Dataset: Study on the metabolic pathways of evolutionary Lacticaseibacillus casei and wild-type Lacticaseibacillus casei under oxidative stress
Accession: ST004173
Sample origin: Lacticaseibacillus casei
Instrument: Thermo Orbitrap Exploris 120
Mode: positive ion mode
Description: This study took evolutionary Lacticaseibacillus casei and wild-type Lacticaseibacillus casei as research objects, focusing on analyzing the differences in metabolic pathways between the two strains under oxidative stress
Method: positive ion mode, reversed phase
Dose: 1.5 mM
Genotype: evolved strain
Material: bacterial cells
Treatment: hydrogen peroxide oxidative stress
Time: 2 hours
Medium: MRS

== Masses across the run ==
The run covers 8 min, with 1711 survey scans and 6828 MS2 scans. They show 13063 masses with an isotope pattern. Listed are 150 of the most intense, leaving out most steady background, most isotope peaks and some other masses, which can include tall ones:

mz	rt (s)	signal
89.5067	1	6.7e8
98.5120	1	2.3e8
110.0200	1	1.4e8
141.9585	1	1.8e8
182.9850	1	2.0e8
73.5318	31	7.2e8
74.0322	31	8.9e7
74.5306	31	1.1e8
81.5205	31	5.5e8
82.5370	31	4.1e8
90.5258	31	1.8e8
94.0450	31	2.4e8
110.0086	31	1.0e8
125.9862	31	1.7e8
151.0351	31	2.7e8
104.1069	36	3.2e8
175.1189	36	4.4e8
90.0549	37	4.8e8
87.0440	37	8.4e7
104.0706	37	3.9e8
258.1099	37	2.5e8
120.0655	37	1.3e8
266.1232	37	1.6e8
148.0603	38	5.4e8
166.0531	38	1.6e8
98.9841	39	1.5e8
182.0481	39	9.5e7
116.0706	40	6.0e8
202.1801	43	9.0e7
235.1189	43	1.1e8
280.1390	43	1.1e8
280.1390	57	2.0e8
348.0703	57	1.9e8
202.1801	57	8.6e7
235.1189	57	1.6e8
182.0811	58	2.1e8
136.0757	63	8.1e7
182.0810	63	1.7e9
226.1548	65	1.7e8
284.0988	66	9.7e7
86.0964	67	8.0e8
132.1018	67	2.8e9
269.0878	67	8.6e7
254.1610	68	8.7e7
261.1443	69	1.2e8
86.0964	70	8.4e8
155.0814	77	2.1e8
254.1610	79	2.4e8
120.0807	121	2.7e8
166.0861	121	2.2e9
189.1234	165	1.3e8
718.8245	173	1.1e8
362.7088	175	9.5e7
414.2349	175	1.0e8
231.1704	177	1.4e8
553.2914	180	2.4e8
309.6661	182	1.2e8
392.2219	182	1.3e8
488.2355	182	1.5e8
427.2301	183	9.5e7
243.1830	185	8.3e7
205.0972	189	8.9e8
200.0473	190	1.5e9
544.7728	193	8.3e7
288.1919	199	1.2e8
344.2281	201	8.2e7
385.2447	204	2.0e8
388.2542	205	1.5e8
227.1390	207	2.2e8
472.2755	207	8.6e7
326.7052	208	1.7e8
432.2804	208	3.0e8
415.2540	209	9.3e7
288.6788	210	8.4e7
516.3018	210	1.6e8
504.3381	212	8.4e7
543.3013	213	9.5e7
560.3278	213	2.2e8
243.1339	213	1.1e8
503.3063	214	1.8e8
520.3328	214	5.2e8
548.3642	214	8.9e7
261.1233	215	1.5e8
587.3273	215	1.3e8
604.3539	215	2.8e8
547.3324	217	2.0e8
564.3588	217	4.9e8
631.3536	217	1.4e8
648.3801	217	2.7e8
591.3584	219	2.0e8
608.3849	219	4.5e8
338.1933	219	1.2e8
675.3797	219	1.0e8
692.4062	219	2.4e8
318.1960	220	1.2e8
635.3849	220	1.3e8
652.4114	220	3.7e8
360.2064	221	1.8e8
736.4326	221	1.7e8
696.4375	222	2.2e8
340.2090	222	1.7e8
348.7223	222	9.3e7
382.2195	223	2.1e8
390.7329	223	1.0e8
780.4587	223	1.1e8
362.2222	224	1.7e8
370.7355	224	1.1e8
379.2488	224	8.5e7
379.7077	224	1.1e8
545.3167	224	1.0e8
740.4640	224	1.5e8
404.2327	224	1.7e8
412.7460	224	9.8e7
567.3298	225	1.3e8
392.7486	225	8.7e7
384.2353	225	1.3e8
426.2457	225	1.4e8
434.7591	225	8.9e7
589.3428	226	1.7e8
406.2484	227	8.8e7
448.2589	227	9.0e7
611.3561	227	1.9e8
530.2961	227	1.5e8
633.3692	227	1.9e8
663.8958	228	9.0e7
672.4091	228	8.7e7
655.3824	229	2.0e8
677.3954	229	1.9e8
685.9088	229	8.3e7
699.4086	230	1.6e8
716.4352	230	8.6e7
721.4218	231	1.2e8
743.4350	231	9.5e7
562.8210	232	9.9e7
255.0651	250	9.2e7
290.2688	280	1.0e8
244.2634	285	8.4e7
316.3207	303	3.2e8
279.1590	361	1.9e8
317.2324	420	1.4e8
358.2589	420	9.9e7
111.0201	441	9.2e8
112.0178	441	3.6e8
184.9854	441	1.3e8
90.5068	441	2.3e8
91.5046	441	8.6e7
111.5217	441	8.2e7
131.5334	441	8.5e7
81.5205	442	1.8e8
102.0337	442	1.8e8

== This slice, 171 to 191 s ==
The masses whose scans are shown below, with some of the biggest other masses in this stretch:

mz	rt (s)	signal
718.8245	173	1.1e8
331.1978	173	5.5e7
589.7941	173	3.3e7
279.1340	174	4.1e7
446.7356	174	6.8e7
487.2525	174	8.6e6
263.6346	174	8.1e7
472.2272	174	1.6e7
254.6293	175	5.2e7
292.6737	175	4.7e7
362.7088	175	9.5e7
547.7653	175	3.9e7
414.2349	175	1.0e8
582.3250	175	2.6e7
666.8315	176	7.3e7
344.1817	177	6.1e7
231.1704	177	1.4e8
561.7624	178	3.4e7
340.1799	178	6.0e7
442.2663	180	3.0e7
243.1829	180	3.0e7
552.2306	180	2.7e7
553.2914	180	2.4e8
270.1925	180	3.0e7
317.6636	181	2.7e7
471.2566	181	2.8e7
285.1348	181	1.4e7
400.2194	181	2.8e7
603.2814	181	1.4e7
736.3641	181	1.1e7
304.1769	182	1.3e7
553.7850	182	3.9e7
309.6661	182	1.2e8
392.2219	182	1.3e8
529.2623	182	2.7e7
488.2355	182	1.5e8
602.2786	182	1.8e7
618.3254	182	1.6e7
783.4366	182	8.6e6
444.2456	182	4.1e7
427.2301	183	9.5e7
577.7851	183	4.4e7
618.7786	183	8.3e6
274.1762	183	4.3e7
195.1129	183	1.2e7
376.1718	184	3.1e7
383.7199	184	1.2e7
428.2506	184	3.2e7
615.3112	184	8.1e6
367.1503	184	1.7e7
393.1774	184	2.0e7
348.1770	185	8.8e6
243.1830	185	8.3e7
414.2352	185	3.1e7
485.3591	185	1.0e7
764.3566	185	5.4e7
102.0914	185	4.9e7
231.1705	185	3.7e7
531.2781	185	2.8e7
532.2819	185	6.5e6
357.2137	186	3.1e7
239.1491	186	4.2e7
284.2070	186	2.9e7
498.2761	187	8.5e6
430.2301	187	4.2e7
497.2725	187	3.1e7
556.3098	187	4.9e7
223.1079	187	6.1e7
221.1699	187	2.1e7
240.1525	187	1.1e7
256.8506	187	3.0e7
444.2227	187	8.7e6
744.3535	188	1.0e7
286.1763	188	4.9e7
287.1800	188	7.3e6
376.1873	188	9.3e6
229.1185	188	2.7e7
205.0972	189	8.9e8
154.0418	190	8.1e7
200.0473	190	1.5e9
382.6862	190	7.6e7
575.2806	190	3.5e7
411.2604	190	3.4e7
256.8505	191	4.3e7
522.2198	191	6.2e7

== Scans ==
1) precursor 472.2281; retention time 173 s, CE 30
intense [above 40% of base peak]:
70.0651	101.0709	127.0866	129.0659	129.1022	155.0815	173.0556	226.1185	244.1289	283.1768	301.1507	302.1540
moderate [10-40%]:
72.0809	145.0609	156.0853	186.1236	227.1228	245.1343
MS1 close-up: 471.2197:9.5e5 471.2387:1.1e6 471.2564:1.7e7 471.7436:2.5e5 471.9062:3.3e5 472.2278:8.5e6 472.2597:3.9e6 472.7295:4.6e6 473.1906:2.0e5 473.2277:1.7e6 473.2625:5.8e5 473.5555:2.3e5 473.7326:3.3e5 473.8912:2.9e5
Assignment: Reads as multiply charged ion. Another ion of the same compound would help confirm this. The spectrum may be mixed.

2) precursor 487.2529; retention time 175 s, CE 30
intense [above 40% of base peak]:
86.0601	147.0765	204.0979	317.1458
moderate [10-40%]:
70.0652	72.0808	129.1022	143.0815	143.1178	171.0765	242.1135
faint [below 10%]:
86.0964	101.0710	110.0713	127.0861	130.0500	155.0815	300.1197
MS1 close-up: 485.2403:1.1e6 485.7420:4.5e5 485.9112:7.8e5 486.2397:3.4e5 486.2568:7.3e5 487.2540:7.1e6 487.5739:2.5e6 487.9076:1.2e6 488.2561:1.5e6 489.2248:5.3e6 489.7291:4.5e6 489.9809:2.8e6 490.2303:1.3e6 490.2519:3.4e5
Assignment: Fragments with one fitting formula: 171.0765 C7H11N2O3+, 155.0815 C7H11N2O2+, 147.0765 C5H11N2O3+, 143.1178 C7H15N2O+, 143.0815 C6H11N2O2+, 130.0500 C5H8NO3+, 129.1022 C6H13N2O+, 127.0861 C6H11N2O+, 110.0713 C5H8N3+, 101.0710 C4H9N2O+, 86.0964 C5H12N+, 86.0601 C4H8NO+, 72.0808 C4H10N+, 70.0652 C4H8N+.

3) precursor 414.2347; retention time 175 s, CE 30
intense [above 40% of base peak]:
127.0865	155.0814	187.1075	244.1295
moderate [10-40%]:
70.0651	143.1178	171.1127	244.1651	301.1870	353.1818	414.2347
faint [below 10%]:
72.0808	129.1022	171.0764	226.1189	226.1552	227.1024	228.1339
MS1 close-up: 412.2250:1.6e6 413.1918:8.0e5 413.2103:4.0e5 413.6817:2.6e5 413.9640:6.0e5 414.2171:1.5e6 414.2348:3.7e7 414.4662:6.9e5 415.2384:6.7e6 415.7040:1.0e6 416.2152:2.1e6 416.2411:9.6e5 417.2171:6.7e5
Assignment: Likely CC(N)C(=O)NC(C(=O)NCC(=O)N1CCCC1C(=O)NC(C)C(=O)O)C(C)C or a close isomer (C18H31N5O6, [M+H]+).
Peaks: m/z 414.2347 precursor | m/z 353.1818 C16H25N4O5+ loss of C2H7NO | m/z 301.1870 C13H25N4O4+ loss of C5H7NO2 | m/z 244.1651 C11H22N3O3+ loss of C7H10N2O3 | m/z 244.1295 C10H18N3O4+ loss of C8H14N2O2 | m/z 228.1339 C10H18N3O3+ loss of C8H14N2O3 | m/z 227.1024 C10H15N2O4+ loss of C8H17N3O2 | m/z 226.1552 C11H20N3O2+ loss of C7H12N2O4 | m/z 226.1189 C10H16N3O3+ loss of C8H16N2O3 | m/z 187.1075 C8H15N2O3+ | m/z 171.1127 C8H15N2O2+ | m/z 171.0764 C7H11N2O3+ | m/z 155.0814 C7H11N2O2+ | m/z 143.1178 C7H15N2O+ | m/z 129.1022 C6H13N2O+ | m/z 127.0865 C6H11N2O+ | m/z 72.0808 C4H10N+ | m/z 70.0651 C4H8N+

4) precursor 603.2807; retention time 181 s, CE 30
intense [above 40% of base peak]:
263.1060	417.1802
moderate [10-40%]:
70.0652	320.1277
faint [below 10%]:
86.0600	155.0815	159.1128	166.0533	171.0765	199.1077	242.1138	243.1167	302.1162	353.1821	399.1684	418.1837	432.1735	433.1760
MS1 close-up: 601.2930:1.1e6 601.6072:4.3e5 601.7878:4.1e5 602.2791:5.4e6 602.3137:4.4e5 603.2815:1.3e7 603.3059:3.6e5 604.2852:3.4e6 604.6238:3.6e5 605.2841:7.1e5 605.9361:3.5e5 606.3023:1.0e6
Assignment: C25H43N6O9S+; most likely C25H42N6O9S as [M+H]+. No structure assigned.
Peaks: m/z 433.1760 C17H29N4O7S+ loss of C8H14N2O2 | m/z 417.1802 C17H29N4O6S+ loss of C8H14N2O3 | m/z 353.1821 C16H25N4O5+ | m/z 242.1138 C10H16N3O4+ | m/z 199.1077 C9H15N2O3+ | m/z 171.0765 C7H11N2O3+ | m/z 166.0533 C5H12NO3S+ | m/z 155.0815 C7H11N2O2+ | m/z 70.0652 C4H8N+

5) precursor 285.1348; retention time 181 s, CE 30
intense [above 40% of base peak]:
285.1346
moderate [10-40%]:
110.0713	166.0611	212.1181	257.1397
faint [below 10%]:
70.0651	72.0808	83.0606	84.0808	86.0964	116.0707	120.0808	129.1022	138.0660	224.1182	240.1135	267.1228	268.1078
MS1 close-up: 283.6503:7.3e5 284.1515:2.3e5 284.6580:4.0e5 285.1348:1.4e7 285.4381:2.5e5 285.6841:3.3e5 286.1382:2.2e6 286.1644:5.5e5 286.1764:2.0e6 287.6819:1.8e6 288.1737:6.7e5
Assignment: Tentatively CYCLO(-HIS-PHE), O=C1NC(Cc2cnc[nH]2)C(=O)NC1Cc1ccccc1 or a related isomer (C15H16N4O2, [M+H]+). Class: Carboxylic acids and derivatives.
Peaks: m/z 285.1346 precursor | m/z 268.1078 C15H14N3O2+ loss of NH3 | m/z 257.1397 C14H17N4O+ loss of CO | m/z 240.1135 C14H14N3O+ loss of CH3NO | m/z 212.1181 C13H14N3+ loss of C2H3NO2 | m/z 166.0611 C7H8N3O2+ loss of C8H9N | m/z 138.0660 C6H8N3O+ loss of C9H9NO | m/z 120.0808 C8H10N+ loss of C7H7N3O2 | m/z 110.0713 C5H8N3+ loss of C10H9NO2 | m/z 86.0964 C5H12N+ loss of C10H5N3O2 | m/z 84.0808 C5H10N+ | m/z 72.0808 C4H10N+ | m/z 70.0651 C4H8N+

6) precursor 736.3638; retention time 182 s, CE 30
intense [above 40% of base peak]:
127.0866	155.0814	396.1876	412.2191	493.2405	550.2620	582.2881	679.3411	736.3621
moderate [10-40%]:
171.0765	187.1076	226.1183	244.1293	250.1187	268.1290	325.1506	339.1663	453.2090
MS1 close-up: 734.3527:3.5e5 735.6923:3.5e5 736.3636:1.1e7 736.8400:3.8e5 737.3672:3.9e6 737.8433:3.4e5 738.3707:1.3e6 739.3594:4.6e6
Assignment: C32H50N9O11+; most likely C32H49N9O11 as [M+H]+. No structure assigned.
Peaks: m/z 736.3621 precursor | m/z 679.3411 C30H47N8O10+ loss of C2H3NO | m/z 582.2881 C25H40N7O9+ loss of C7H10N2O2 | m/z 550.2620 C24H36N7O8+ loss of C8H14N2O3 | m/z 493.2405 C22H33N6O7+ | m/z 396.1876 C17H26N5O6+ | m/z 339.1663 C15H23N4O5+ | m/z 325.1506 C14H21N4O5+ | m/z 268.1290 C12H18N3O4+ | m/z 250.1187 C12H16N3O3+ | m/z 244.1293 C10H18N3O4+ | m/z 226.1183 C10H16N3O3+ | m/z 187.1076 C8H15N2O3+ | m/z 171.0765 C7H11N2O3+ | m/z 155.0814 C7H11N2O2+ | m/z 127.0866 C6H11N2O+
Possible structures for C32H49N9O11 [M+H]+ (probability): CC(NC(=O)C1CCCN1C(=O)CNC(=O)C(C)NC(=O)C1CCCN1C(=O)CNC(=O)C1CC(O)CN1C(=O)C1CCCN1C(=O)CN)C(=O)O (in silico) 0.16 | not listed 0.84

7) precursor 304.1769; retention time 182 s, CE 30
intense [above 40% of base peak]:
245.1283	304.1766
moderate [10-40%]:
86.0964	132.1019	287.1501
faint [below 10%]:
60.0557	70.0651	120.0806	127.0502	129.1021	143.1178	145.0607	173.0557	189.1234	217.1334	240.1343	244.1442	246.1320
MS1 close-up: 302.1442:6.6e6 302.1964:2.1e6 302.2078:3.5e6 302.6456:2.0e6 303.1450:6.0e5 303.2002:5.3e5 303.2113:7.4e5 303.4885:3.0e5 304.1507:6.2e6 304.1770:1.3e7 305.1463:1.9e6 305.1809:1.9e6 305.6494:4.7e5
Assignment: Likely N=C(N)NCCCC1NC(=O)C(Cc2ccccc2)NC1=O or a close isomer (C15H21N5O2, [M+H]+). Class: Carboxylic acids and derivatives.
Peaks: m/z 304.1766 precursor | m/z 287.1501 C15H19N4O2+ loss of NH3 | m/z 245.1283 C14H17N2O2+ loss of CH5N3 | m/z 244.1442 C14H18N3O+ loss of CH4N2O | m/z 217.1334 C13H17N2O+ loss of C2H5N3O | m/z 143.1178 C7H15N2O+ loss of C8H7N3O | m/z 132.1019 C6H14NO2+ loss of C9H8N4 | m/z 127.0502 C5H7N2O2+ loss of C10H15N3 | m/z 86.0964 C5H12N+ | m/z 70.0651 C4H8N+

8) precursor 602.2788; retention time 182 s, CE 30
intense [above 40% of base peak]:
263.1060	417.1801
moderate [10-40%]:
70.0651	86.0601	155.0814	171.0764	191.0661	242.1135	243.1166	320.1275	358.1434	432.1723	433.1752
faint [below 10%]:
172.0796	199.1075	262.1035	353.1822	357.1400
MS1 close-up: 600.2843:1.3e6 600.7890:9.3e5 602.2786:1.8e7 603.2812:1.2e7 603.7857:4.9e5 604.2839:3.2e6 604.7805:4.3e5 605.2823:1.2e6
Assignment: Fragments with one fitting formula: 171.0764 C7H11N2O3+, 155.0814 C7H11N2O2+, 86.0601 C4H8NO+, 70.0651 C4H8N+.

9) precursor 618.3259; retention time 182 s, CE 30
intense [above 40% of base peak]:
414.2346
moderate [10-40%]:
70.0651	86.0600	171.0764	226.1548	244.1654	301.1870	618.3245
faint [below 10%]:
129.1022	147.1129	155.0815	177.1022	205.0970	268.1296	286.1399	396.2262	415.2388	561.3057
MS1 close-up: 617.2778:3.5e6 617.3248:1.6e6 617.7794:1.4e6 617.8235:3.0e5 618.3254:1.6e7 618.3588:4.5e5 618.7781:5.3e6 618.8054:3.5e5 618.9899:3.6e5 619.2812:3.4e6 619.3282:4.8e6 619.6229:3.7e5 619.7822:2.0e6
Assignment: Likely NCCCCC(NC(=O)C1CCCN1C(=O)CNC(=O)C1CC(O)CN1C(=O)C(Cc1ccccc1)NC(=O)CN)C(=O)O or a close isomer (C29H43N7O8, [M+H]+).
Peaks: m/z 618.3245 precursor | m/z 414.2346 C18H32N5O6+ | m/z 301.1870 C13H25N4O4+ | m/z 244.1654 C11H22N3O3+ | m/z 226.1548 C11H20N3O2+ | m/z 177.1022 C10H13N2O+ | m/z 171.0764 C7H11N2O3+ | m/z 129.1022 C6H13N2O+ | m/z 86.0600 C4H8NO+ | m/z 70.0651 C4H8N+

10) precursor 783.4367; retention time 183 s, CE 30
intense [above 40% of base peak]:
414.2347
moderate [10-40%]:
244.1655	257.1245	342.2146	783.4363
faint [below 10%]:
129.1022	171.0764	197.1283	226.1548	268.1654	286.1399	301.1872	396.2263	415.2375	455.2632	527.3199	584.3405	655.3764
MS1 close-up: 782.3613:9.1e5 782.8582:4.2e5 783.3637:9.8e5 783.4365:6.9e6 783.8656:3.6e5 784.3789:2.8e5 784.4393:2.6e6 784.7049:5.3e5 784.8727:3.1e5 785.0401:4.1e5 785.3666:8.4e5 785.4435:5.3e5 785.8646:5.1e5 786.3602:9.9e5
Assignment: Tentative composition C34H59N10O11+.
Peaks: m/z 783.4363 precursor | m/z 342.2146 C16H24N9+ | m/z 301.1872 C13H25N4O4+ | m/z 257.1245 C10H17N4O4+ | m/z 244.1655 C11H22N3O3+ | m/z 226.1548 C11H20N3O2+ | m/z 171.0764 C7H11N2O3+

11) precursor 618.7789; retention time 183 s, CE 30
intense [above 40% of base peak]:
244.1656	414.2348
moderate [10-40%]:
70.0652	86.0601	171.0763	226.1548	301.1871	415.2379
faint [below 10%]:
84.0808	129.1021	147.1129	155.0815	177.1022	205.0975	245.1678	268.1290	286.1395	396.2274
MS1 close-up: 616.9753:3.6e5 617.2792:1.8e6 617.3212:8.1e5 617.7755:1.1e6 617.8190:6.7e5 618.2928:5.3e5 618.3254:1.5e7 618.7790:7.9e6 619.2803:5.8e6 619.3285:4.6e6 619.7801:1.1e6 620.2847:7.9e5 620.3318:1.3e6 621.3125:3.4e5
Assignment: Fragments with one fitting formula: 171.0763 C7H11N2O3+, 129.1021 C6H13N2O+, 86.0601 C4H8NO+, 70.0652 C4H8N+. The spectrum may be mixed.

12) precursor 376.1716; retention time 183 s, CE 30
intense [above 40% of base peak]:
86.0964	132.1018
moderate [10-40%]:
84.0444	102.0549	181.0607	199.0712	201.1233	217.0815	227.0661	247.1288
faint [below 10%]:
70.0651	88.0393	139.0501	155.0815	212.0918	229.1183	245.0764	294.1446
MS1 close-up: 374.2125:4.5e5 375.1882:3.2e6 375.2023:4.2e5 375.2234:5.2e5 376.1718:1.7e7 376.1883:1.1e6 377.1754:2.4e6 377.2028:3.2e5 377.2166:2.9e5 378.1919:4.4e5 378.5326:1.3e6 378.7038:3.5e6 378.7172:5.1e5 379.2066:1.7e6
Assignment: Tentatively Glu-Asp-Ile, CCC(C)C(NC(=O)C(CC(=O)O)NC(=O)C(N)CCC(=O)O)C(=O)O or a related isomer (C15H25N3O8, [M+H]+).
Peaks: m/z 294.1446 C14H20N3O4+ | m/z 247.1288 C10H19N2O5+ loss of C5H7NO3 | m/z 245.0764 C9H13N2O6+ loss of C6H13NO2 | m/z 229.1183 C10H17N2O4+ loss of C5H9NO4 | m/z 227.0661 C9H11N2O5+ loss of C6H15NO3 | m/z 217.0815 C8H13N2O5+ loss of C7H13NO3 | m/z 201.1233 C9H17N2O3+ loss of C6H9NO5 | m/z 199.0712 C8H11N2O4+ loss of C7H15NO4 | m/z 181.0607 C8H9N2O3+ loss of C7H17NO5 | m/z 155.0815 C7H11N2O2+ | m/z 132.1018 C6H14NO2+ | m/z 102.0549 C4H8NO2+ | m/z 88.0393 C3H6NO2+ | m/z 86.0964 C5H12N+ | m/z 84.0444 C4H6NO+ | m/z 70.0651 C4H8N+
Possible structures for C15H25N3O8 [M+H]+ (probability): Glu-Asp-Ile, CCC(C)C(NC(=O)C(CC(=O)O)NC(=O)C(N)CCC(=O)O)C(=O)O 0.28 | Glu-Asp-Leu, CC(C)CC(NC(=O)C(CC(=O)O)NC(=O)C(N)CCC(=O)O)C(=O)O 0.05 | not listed 0.67

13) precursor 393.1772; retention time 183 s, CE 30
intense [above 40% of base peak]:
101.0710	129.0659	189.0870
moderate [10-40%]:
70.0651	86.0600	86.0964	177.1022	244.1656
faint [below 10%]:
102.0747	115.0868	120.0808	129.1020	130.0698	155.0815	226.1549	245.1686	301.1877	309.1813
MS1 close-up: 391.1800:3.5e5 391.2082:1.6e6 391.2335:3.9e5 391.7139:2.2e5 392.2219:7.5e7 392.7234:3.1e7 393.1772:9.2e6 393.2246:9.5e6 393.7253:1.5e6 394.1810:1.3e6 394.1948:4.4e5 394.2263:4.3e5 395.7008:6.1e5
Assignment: C18H25N4O6+; most likely C18H24N4O6 as [M+H]+. No structure assigned. The spectrum may be mixed.
Peaks: m/z 309.1813 C16H25N2O4+ loss of C2N2O2 | m/z 226.1549 C11H20N3O2+ loss of C7H5NO4 | m/z 189.0870 C7H13N2O4+ | m/z 177.1022 C10H13N2O+ | m/z 155.0815 C7H11N2O2+ | m/z 129.1020 C6H13N2O+ | m/z 129.0659 C5H9N2O2+ | m/z 120.0808 C8H10N+ | m/z 115.0868 C5H11N2O+ | m/z 101.0710 C4H9N2O+ | m/z 86.0964 C5H12N+ | m/z 86.0600 C4H8NO+ | m/z 70.0651 C4H8N+
Possible structures for C18H24N4O6 [M+H]+ (probability): NCC(=O)NC(Cc1ccccc1)C(=O)N1CC(O)CC1C(=O)NCC(=O)O (in silico) 0.15 | not listed 0.85

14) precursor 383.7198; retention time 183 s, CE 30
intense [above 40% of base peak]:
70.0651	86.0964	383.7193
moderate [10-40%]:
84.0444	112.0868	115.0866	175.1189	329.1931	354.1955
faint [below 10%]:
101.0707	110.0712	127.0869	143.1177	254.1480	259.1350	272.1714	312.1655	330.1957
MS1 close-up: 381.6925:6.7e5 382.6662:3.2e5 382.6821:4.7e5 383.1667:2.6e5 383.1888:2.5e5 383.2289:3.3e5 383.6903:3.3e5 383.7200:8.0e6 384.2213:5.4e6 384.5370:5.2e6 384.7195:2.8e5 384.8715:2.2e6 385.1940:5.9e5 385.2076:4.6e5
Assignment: Fragments with one fitting formula: 143.1177 C7H15N2O+, 115.0866 C5H11N2O+, 112.0868 C5H10N3+, 110.0712 C5H8N3+, 101.0707 C4H9N2O+, 86.0964 C5H12N+, 84.0444 C4H6NO+, 70.0651 C4H8N+.

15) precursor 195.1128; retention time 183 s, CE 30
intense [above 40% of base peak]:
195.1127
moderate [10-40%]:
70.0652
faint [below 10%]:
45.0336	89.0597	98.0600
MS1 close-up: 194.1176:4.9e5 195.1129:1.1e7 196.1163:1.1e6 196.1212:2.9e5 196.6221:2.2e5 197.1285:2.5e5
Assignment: Tentatively O=C1C2CCCN2C(=O)C2CCCN12 or a related isomer (C10H14N2O2, [M+H]+).
Peaks: m/z 195.1127 precursor | m/z 98.0600 C5H8NO+ loss of C5H7NO | m/z 70.0652 C4H8N+ loss of C6H7NO2

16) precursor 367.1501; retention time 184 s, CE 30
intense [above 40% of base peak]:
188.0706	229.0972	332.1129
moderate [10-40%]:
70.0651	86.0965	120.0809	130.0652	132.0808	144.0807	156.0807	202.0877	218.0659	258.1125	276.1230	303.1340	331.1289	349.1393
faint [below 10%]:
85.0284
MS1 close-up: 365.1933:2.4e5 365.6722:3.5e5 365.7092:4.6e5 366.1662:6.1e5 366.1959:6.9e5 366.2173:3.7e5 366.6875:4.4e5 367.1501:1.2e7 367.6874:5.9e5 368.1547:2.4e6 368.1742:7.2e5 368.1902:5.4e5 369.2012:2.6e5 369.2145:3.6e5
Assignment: Likely 1-beta-D-Glucopyranosyl-L-tryptophan, NC(Cc1cn(C2OC(CO)C(O)C(O)C2O)c2ccccc12)C(=O)O or a close isomer (C17H22N2O7, [M+H]+).
Peaks: m/z 349.1393 C17H21N2O6+ loss of H2O | m/z 332.1129 C17H18NO6+ loss of H2O + NH3 | m/z 331.1289 C17H19N2O5+ loss of 2 H2O | m/z 303.1340 C16H19N2O4+ loss of CH2O2 + H2O | m/z 276.1230 C15H18NO4+ loss of C2H5NO3 | m/z 258.1125 C15H16NO3+ loss of C2H7NO4 | m/z 229.0972 C13H13N2O2+ loss of C4H10O5 | m/z 218.0659 C8H12NO6+ loss of C9H11NO | m/z 188.0706 C11H10NO2+ loss of C6H13NO5 | m/z 156.0807 C11H10N+ | m/z 144.0807 C10H10N+ | m/z 132.0808 C9H10N+ | m/z 130.0652 C9H8N+ | m/z 120.0809 C8H10N+ | m/z 86.0965 C5H12N+ | m/z 85.0284 C4H5O2+ | m/z 70.0651 C4H8N+

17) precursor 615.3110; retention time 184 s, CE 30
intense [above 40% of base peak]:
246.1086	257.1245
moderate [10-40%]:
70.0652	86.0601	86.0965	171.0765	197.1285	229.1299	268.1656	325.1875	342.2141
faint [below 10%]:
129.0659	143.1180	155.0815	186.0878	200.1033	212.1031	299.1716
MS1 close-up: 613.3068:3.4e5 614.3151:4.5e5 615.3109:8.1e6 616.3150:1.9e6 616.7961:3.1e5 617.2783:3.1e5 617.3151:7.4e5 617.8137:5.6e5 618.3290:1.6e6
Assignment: Tentative composition C25H43N8O10+.
Peaks: m/z 342.2141 C15H28N5O4+ | m/z 268.1656 C13H22N3O3+ | m/z 257.1245 C10H17N4O4+ | m/z 246.1086 C9H16N3O5+ | m/z 229.1299 C9H17N4O3+ | m/z 212.1031 C9H14N3O3+ | m/z 200.1033 C8H14N3O3+ | m/z 197.1285 C10H17N2O2+ | m/z 186.0878 C7H12N3O3+ | m/z 171.0765 C7H11N2O3+ | m/z 155.0815 C7H11N2O2+ | m/z 143.1180 C7H15N2O+ | m/z 129.0659 C5H9N2O2+ | m/z 86.0965 C5H12N+ | m/z 86.0601 C4H8NO+ | m/z 70.0652 C4H8N+

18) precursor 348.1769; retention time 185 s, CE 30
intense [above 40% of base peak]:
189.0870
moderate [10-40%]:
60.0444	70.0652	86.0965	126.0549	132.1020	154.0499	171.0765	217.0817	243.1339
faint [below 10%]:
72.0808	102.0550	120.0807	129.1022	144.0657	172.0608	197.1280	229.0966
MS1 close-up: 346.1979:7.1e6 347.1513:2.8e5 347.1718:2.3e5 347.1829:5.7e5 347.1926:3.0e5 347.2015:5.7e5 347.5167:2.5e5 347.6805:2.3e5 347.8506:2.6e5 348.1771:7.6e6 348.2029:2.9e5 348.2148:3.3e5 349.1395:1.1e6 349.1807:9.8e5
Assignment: C14H26N3O7+; most likely C14H25N3O7 as [M+H]+. No structure assigned.
Peaks: m/z 243.1339 C11H19N2O4+ loss of C3H7NO3 | m/z 217.0817 C8H13N2O5+ loss of C6H13NO2 | m/z 197.1280 C10H17N2O2+ loss of C4H9NO5 | m/z 189.0870 C7H13N2O4+ loss of C7H13NO3 | m/z 172.0608 C7H10NO4+ loss of C7H16N2O3 | m/z 171.0765 C7H11N2O3+ loss of C7H15NO4 | m/z 154.0499 C7H8NO3+ loss of C7H18N2O4 | m/z 144.0657 C6H10NO3+ | m/z 132.1020 C6H14NO2+ | m/z 129.1022 C6H13N2O+ | m/z 126.0549 C6H8NO2+ | m/z 120.0807 C8H10N+ | m/z 102.0550 C4H8NO2+ | m/z 86.0965 C5H12N+ | m/z 72.0808 C4H10N+ | m/z 70.0652 C4H8N+ | m/z 60.0444 C2H6NO+
Possible structures for C14H25N3O7 [M+H]+ (probability): Ser-Glu-Leu, CC(C)CC(NC(=O)C(CCC(=O)O)NC(=O)C(N)CO)C(=O)O 0.24 | Ser-Glu-Ile, CCC(C)C(NC(=O)C(CCC(=O)O)NC(=O)C(N)CO)C(=O)O 0.07 | not listed 0.69

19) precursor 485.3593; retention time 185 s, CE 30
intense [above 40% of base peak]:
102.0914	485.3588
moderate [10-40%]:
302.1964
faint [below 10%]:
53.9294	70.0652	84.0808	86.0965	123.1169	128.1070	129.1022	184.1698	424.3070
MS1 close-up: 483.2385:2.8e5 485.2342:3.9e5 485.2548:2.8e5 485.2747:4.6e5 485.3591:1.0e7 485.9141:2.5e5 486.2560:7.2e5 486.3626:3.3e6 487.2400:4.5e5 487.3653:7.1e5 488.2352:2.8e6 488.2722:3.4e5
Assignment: [M+H]+ of C26H48N2O6, probably CC1(C)CC(OC(=O)CCC(=O)OC2CC(C)(C)N(CCO)C(C)(C)C2)CC(C)(C)N1CCO.
Peaks: m/z 485.3588 precursor | m/z 302.1964 C15H28NO5+ loss of C11H21NO | m/z 184.1698 C11H22NO+ | m/z 128.1070 C7H14NO+ | m/z 123.1169 C9H15+ | m/z 102.0914 C5H12NO+ | m/z 70.0652 C4H8N+
Possible structures for C26H48N2O6 [M+H]+ (probability): CC1(C)CC(OC(=O)CCC(=O)OC2CC(C)(C)N(CCO)C(C)(C)C2)CC(C)(C)N1CCO 0.71 | CCON1C(C)(C)CC(OC(=O)CCC(=O)OC2CC(C)(C)N(OCC)C(C)(C)C2)CC1(C)C 0.04 | not listed 0.25

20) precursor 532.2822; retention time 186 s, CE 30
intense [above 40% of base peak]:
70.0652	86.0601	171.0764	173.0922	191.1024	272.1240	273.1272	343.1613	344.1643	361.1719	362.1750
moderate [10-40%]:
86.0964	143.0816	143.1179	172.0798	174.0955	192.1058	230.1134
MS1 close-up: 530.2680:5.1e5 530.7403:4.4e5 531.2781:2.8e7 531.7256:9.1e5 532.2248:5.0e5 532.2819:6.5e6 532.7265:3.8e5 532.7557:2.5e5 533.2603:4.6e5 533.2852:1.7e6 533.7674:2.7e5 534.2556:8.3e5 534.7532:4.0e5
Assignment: C22H39N6O9+; most likely C22H38N6O9 as [M+H]+. No structure assigned. What was isolated is the M+1 isotope of that ion.

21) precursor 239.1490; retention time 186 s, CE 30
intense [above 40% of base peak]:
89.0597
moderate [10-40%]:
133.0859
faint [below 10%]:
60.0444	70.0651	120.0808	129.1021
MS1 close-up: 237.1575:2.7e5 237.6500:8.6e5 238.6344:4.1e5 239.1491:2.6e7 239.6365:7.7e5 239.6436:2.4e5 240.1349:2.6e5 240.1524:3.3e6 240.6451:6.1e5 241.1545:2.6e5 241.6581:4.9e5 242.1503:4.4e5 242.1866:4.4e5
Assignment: [M+H]+ of C10H22O6, probably pentaethylene glycol, OCCOCCOCCOCCOCCO.
Peaks: m/z 133.0859 C6H13O3+ loss of C4H10O3 | m/z 89.0597 C4H9O2+ loss of C6H14O4
Possible structures for C10H22O6 [M+H]+ (probability): pentaethylene glycol, OCCOCCOCCOCCOCCO 0.89 | not listed 0.11

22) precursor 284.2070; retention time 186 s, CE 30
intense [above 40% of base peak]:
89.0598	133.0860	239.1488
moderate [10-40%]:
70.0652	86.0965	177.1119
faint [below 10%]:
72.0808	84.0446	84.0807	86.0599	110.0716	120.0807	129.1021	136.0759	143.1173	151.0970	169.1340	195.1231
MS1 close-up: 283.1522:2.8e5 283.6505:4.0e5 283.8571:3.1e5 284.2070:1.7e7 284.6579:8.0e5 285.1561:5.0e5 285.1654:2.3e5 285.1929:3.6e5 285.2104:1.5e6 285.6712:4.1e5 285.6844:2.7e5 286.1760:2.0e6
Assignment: Composition C12H30NO6+; not identified further. This scan alone may not settle the call.
Peaks: m/z 239.1488 C10H23O6+ loss of C2H7N | m/z 195.1231 C8H19O5+ loss of C4H11NO | m/z 151.0970 C6H15O4+ loss of C6H15NO2 | m/z 133.0860 C6H13O3+ | m/z 89.0598 C4H9O2+

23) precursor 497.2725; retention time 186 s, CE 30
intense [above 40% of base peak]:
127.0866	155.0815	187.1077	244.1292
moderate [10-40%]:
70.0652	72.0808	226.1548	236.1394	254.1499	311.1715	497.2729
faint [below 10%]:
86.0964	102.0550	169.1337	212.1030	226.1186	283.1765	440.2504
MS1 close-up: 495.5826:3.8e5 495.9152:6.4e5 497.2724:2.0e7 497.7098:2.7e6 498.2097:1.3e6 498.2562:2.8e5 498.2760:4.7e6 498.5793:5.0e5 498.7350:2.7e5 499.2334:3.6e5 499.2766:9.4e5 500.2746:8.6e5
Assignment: Likely CC(NC(=O)C1CCCN1C(=O)CNC(=O)C(NC(=O)C1CCCN1C(=O)CN)C(C)C)C(=O)O or a close isomer (C22H36N6O7, [M+H]+). Class: Polypeptides.
Peaks: m/z 497.2729 precursor | m/z 440.2504 C20H34N5O6+ loss of C2H3NO | m/z 311.1715 C14H23N4O4+ loss of C8H14N2O3 | m/z 283.1765 C13H23N4O3+ | m/z 254.1499 C12H20N3O3+ | m/z 244.1292 C10H18N3O4+ | m/z 236.1394 C12H18N3O2+ | m/z 226.1548 C11H20N3O2+ | m/z 226.1186 C10H16N3O3+ | m/z 212.1030 C9H14N3O3+ | m/z 187.1077 C8H15N2O3+ | m/z 169.1337 C9H17N2O+ | m/z 155.0815 C7H11N2O2+ | m/z 127.0866 C6H11N2O+ | m/z 72.0808 C4H10N+ | m/z 70.0652 C4H8N+

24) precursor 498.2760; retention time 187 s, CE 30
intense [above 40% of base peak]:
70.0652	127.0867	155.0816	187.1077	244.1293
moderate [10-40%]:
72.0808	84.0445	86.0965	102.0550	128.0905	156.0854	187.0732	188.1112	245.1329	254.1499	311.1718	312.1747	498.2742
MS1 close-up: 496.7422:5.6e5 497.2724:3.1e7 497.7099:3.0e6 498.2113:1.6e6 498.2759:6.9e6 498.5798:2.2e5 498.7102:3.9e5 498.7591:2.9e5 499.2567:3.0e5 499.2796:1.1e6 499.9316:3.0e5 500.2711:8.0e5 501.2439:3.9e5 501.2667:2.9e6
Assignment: Tentatively CC(NC(=O)C1CCCN1C(=O)CNC(=O)C(NC(=O)C1CCCN1C(=O)CN)C(C)C)C(=O)O or a related isomer (C22H36N6O7, [M+H]+). What was isolated is the M+1 isotope of that ion.

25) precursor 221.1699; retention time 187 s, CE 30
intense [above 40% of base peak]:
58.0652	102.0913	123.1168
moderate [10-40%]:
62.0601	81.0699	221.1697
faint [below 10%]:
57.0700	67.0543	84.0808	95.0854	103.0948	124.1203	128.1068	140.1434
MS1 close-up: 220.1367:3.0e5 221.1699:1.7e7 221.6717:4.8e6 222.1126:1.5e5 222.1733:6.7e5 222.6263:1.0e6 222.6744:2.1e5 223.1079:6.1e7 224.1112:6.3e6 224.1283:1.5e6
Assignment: Reads as multiply charged ion. Another ion of the same compound would help confirm this.

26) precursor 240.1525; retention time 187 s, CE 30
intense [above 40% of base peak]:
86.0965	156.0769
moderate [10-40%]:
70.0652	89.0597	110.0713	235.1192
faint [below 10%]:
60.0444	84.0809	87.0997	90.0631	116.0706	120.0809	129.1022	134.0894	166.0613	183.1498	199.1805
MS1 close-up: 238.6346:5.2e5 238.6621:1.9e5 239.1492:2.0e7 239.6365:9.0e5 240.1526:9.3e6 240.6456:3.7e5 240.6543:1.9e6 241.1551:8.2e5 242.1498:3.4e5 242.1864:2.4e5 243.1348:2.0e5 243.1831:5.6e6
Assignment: Fragments with one fitting formula: 110.0713 C5H8N3+, 86.0965 C5H12N+, 70.0652 C4H8N+.

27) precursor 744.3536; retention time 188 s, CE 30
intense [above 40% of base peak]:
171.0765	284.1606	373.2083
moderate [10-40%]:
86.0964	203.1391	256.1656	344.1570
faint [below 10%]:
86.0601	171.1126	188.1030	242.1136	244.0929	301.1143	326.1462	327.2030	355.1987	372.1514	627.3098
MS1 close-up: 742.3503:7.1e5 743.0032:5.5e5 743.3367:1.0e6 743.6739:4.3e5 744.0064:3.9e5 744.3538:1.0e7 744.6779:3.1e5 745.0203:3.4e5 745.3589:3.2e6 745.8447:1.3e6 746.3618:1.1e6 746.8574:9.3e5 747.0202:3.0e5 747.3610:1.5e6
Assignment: Tentative composition C30H50N9O13+.
Peaks: m/z 627.3098 C26H43N8O10+ loss of C4H7NO3 | m/z 372.1514 C14H22N5O7+ | m/z 355.1987 C17H23N8O+ | m/z 301.1143 C11H17N4O6+ | m/z 284.1606 C13H22N3O4+ | m/z 256.1656 C12H22N3O3+ | m/z 244.0929 C9H14N3O5+ | m/z 242.1136 C10H16N3O4+ | m/z 203.1391 C9H19N2O3+ | m/z 188.1030 C7H14N3O3+ | m/z 171.1126 C8H15N2O2+ | m/z 171.0765 C7H11N2O3+ | m/z 86.0964 C5H12N+ | m/z 86.0601 C4H8NO+

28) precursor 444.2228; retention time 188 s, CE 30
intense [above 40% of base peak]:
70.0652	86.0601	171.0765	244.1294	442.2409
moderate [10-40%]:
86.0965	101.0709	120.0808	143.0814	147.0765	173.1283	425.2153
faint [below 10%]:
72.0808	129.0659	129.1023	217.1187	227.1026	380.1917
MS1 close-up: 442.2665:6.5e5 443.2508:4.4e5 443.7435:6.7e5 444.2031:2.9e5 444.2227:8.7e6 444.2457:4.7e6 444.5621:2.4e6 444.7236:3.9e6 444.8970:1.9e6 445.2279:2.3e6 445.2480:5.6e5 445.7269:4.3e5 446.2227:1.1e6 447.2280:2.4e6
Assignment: Fragments with one fitting formula: 173.1283 C8H17N2O2+, 171.0765 C7H11N2O3+, 147.0765 C5H11N2O3+, 143.0814 C6H11N2O2+, 129.1023 C6H13N2O+, 129.0659 C5H9N2O2+, 120.0808 C8H10N+, 101.0709 C4H9N2O+, 86.0965 C5H12N+, 86.0601 C4H8NO+, 72.0808 C4H10N+, 70.0652 C4H8N+. The spectrum may be mixed.

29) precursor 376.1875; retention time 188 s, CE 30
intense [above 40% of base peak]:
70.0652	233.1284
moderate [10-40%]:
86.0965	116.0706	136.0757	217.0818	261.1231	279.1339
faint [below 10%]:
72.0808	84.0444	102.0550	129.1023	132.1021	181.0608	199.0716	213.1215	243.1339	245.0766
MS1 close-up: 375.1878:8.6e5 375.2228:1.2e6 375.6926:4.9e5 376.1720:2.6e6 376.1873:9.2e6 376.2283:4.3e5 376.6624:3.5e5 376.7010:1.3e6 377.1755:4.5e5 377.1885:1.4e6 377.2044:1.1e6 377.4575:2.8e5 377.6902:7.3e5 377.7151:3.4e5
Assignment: Tentatively Pro-Tyr-Pro, O=C(NC(Cc1ccc(O)cc1)C(=O)N1CCCC1C(=O)O)C1CCCN1 or a related isomer (C19H25N3O5, [M+H]+).
Peaks: m/z 279.1339 C14H19N2O4+ loss of C5H7NO | m/z 261.1231 C14H17N2O3+ loss of C5H9NO2 | m/z 233.1284 C13H17N2O2+ loss of C6H9NO3 | m/z 217.0818 C8H13N2O5+ loss of C11H13N | m/z 199.0716 C8H11N2O4+ loss of C11H15NO | m/z 181.0608 C8H9N2O3+ loss of C11H17NO2 | m/z 136.0757 C8H10NO+ | m/z 132.1021 C6H14NO2+ | m/z 129.1023 C6H13N2O+ | m/z 116.0706 C5H10NO2+ | m/z 102.0550 C4H8NO2+ | m/z 86.0965 C5H12N+ | m/z 72.0808 C4H10N+ | m/z 70.0652 C4H8N+

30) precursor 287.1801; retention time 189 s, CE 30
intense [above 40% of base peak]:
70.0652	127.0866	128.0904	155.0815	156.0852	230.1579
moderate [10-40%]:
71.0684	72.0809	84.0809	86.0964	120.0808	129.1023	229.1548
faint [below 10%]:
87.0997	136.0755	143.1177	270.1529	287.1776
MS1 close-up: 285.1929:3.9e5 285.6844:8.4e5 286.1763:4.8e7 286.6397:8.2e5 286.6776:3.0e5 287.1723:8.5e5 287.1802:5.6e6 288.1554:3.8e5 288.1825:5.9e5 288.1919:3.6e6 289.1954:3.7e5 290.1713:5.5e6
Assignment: C13H24N3O4+; most likely C13H23N3O4 as [M+H]+. No structure assigned. What was isolated is the M+1 isotope of that ion.

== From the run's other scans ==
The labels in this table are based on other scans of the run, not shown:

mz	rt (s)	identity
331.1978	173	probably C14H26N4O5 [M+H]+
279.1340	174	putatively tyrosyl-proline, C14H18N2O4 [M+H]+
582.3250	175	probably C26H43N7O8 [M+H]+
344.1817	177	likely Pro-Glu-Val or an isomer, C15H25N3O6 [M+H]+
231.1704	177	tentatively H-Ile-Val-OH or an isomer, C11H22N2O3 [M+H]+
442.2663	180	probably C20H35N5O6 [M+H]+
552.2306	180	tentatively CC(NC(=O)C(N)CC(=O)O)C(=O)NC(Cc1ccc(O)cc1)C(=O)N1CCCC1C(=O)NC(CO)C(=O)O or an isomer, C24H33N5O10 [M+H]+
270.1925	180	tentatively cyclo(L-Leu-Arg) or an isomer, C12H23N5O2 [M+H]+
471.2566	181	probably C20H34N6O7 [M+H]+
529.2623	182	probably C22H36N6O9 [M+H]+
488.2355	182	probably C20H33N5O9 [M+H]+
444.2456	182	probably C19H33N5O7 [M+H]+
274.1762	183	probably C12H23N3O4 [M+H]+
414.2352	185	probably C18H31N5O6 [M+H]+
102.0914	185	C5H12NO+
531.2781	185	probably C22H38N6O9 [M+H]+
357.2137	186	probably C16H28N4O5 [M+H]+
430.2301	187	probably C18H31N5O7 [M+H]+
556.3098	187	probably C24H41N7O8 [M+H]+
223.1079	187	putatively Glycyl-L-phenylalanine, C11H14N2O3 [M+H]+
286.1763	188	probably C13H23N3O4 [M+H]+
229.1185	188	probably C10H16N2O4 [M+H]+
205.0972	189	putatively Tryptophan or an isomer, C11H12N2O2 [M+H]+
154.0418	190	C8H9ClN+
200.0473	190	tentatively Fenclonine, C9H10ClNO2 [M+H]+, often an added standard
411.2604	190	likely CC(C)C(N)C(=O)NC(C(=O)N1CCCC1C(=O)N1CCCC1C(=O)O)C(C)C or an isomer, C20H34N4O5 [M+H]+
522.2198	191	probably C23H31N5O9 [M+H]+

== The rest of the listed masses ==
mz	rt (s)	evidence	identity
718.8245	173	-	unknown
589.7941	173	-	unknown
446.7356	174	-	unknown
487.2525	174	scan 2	unknown
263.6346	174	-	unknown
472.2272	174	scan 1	probably a multiply charged ion
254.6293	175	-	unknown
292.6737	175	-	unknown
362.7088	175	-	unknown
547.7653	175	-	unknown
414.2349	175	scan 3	likely CC(N)C(=O)NC(C(=O)NCC(=O)N1CCCC1C(=O)NC(C)C(=O)O)C(C)C or an isomer, C18H31N5O6 [M+H]+
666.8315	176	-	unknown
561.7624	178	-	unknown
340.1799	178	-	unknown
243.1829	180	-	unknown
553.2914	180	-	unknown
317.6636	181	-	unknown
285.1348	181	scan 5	tentatively CYCLO(-HIS-PHE) or an isomer, C15H16N4O2 [M+H]+
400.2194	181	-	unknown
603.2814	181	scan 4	probably C25H42N6O9S [M+H]+
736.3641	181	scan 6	probably C32H49N9O11 [M+H]+
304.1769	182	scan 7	likely N=C(N)NCCCC1NC(=O)C(Cc2ccccc2)NC1=O or an isomer, C15H21N5O2 [M+H]+
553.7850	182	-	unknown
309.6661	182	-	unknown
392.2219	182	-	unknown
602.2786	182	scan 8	unknown
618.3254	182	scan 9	likely NCCCCC(NC(=O)C1CCCN1C(=O)CNC(=O)C1CC(O)CN1C(=O)C(Cc1ccccc1)NC(=O)CN)C(=O)O or an isomer, C29H43N7O8 [M+H]+
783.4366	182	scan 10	tentatively C34H59N10O11+
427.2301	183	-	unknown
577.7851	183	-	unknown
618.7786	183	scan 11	unknown
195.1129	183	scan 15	tentatively O=C1C2CCCN2C(=O)C2CCCN12 or an isomer, C10H14N2O2 [M+H]+
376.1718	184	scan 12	tentatively Glu-Asp-Ile or an isomer, C15H25N3O8 [M+H]+
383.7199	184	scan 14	unknown
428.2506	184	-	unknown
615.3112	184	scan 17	tentatively C25H43N8O10+
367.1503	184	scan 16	likely 1-beta-D-Glucopyranosyl-L-tryptophan or an isomer, C17H22N2O7 [M+H]+
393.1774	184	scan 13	probably C18H24N4O6 [M+H]+ (the spectrum may be mixed)
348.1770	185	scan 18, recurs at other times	probably C14H25N3O7 [M+H]+ (perhaps background, or a peak's tail)
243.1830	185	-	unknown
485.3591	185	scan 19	likely CC1(C)CC(OC(=O)CCC(=O)OC2CC(C)(C)N(CCO)C(C)(C)C2)CC(C)(C)N1CCO, C26H48N2O6 [M+H]+, usually a lab contaminant
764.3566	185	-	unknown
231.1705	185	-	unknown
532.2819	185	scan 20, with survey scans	probably an isotope peak of 531.2781
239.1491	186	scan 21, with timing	likely pentaethylene glycol, C10H22O6 [M+H]+, usually a lab contaminant, though it may just be an in-source fragment of the molecule that gives 284.2070 (C12H30NO6+)
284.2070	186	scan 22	probably C12H30NO6+, in a PEG-type series, so probably a contaminant
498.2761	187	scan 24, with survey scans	probably an isotope peak of 497.2725
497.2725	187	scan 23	likely CC(NC(=O)C1CCCN1C(=O)CNC(=O)C(NC(=O)C1CCCN1C(=O)CN)C(C)C)C(=O)O or an isomer, C22H36N6O7 [M+H]+
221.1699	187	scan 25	probably a multiply charged ion
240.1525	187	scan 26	unknown
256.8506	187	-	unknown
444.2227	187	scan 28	unknown
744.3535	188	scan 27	tentatively C30H50N9O13+
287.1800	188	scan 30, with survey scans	probably an isotope peak of 286.1763
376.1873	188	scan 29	tentatively Pro-Tyr-Pro or an isomer, C19H25N3O5 [M+H]+
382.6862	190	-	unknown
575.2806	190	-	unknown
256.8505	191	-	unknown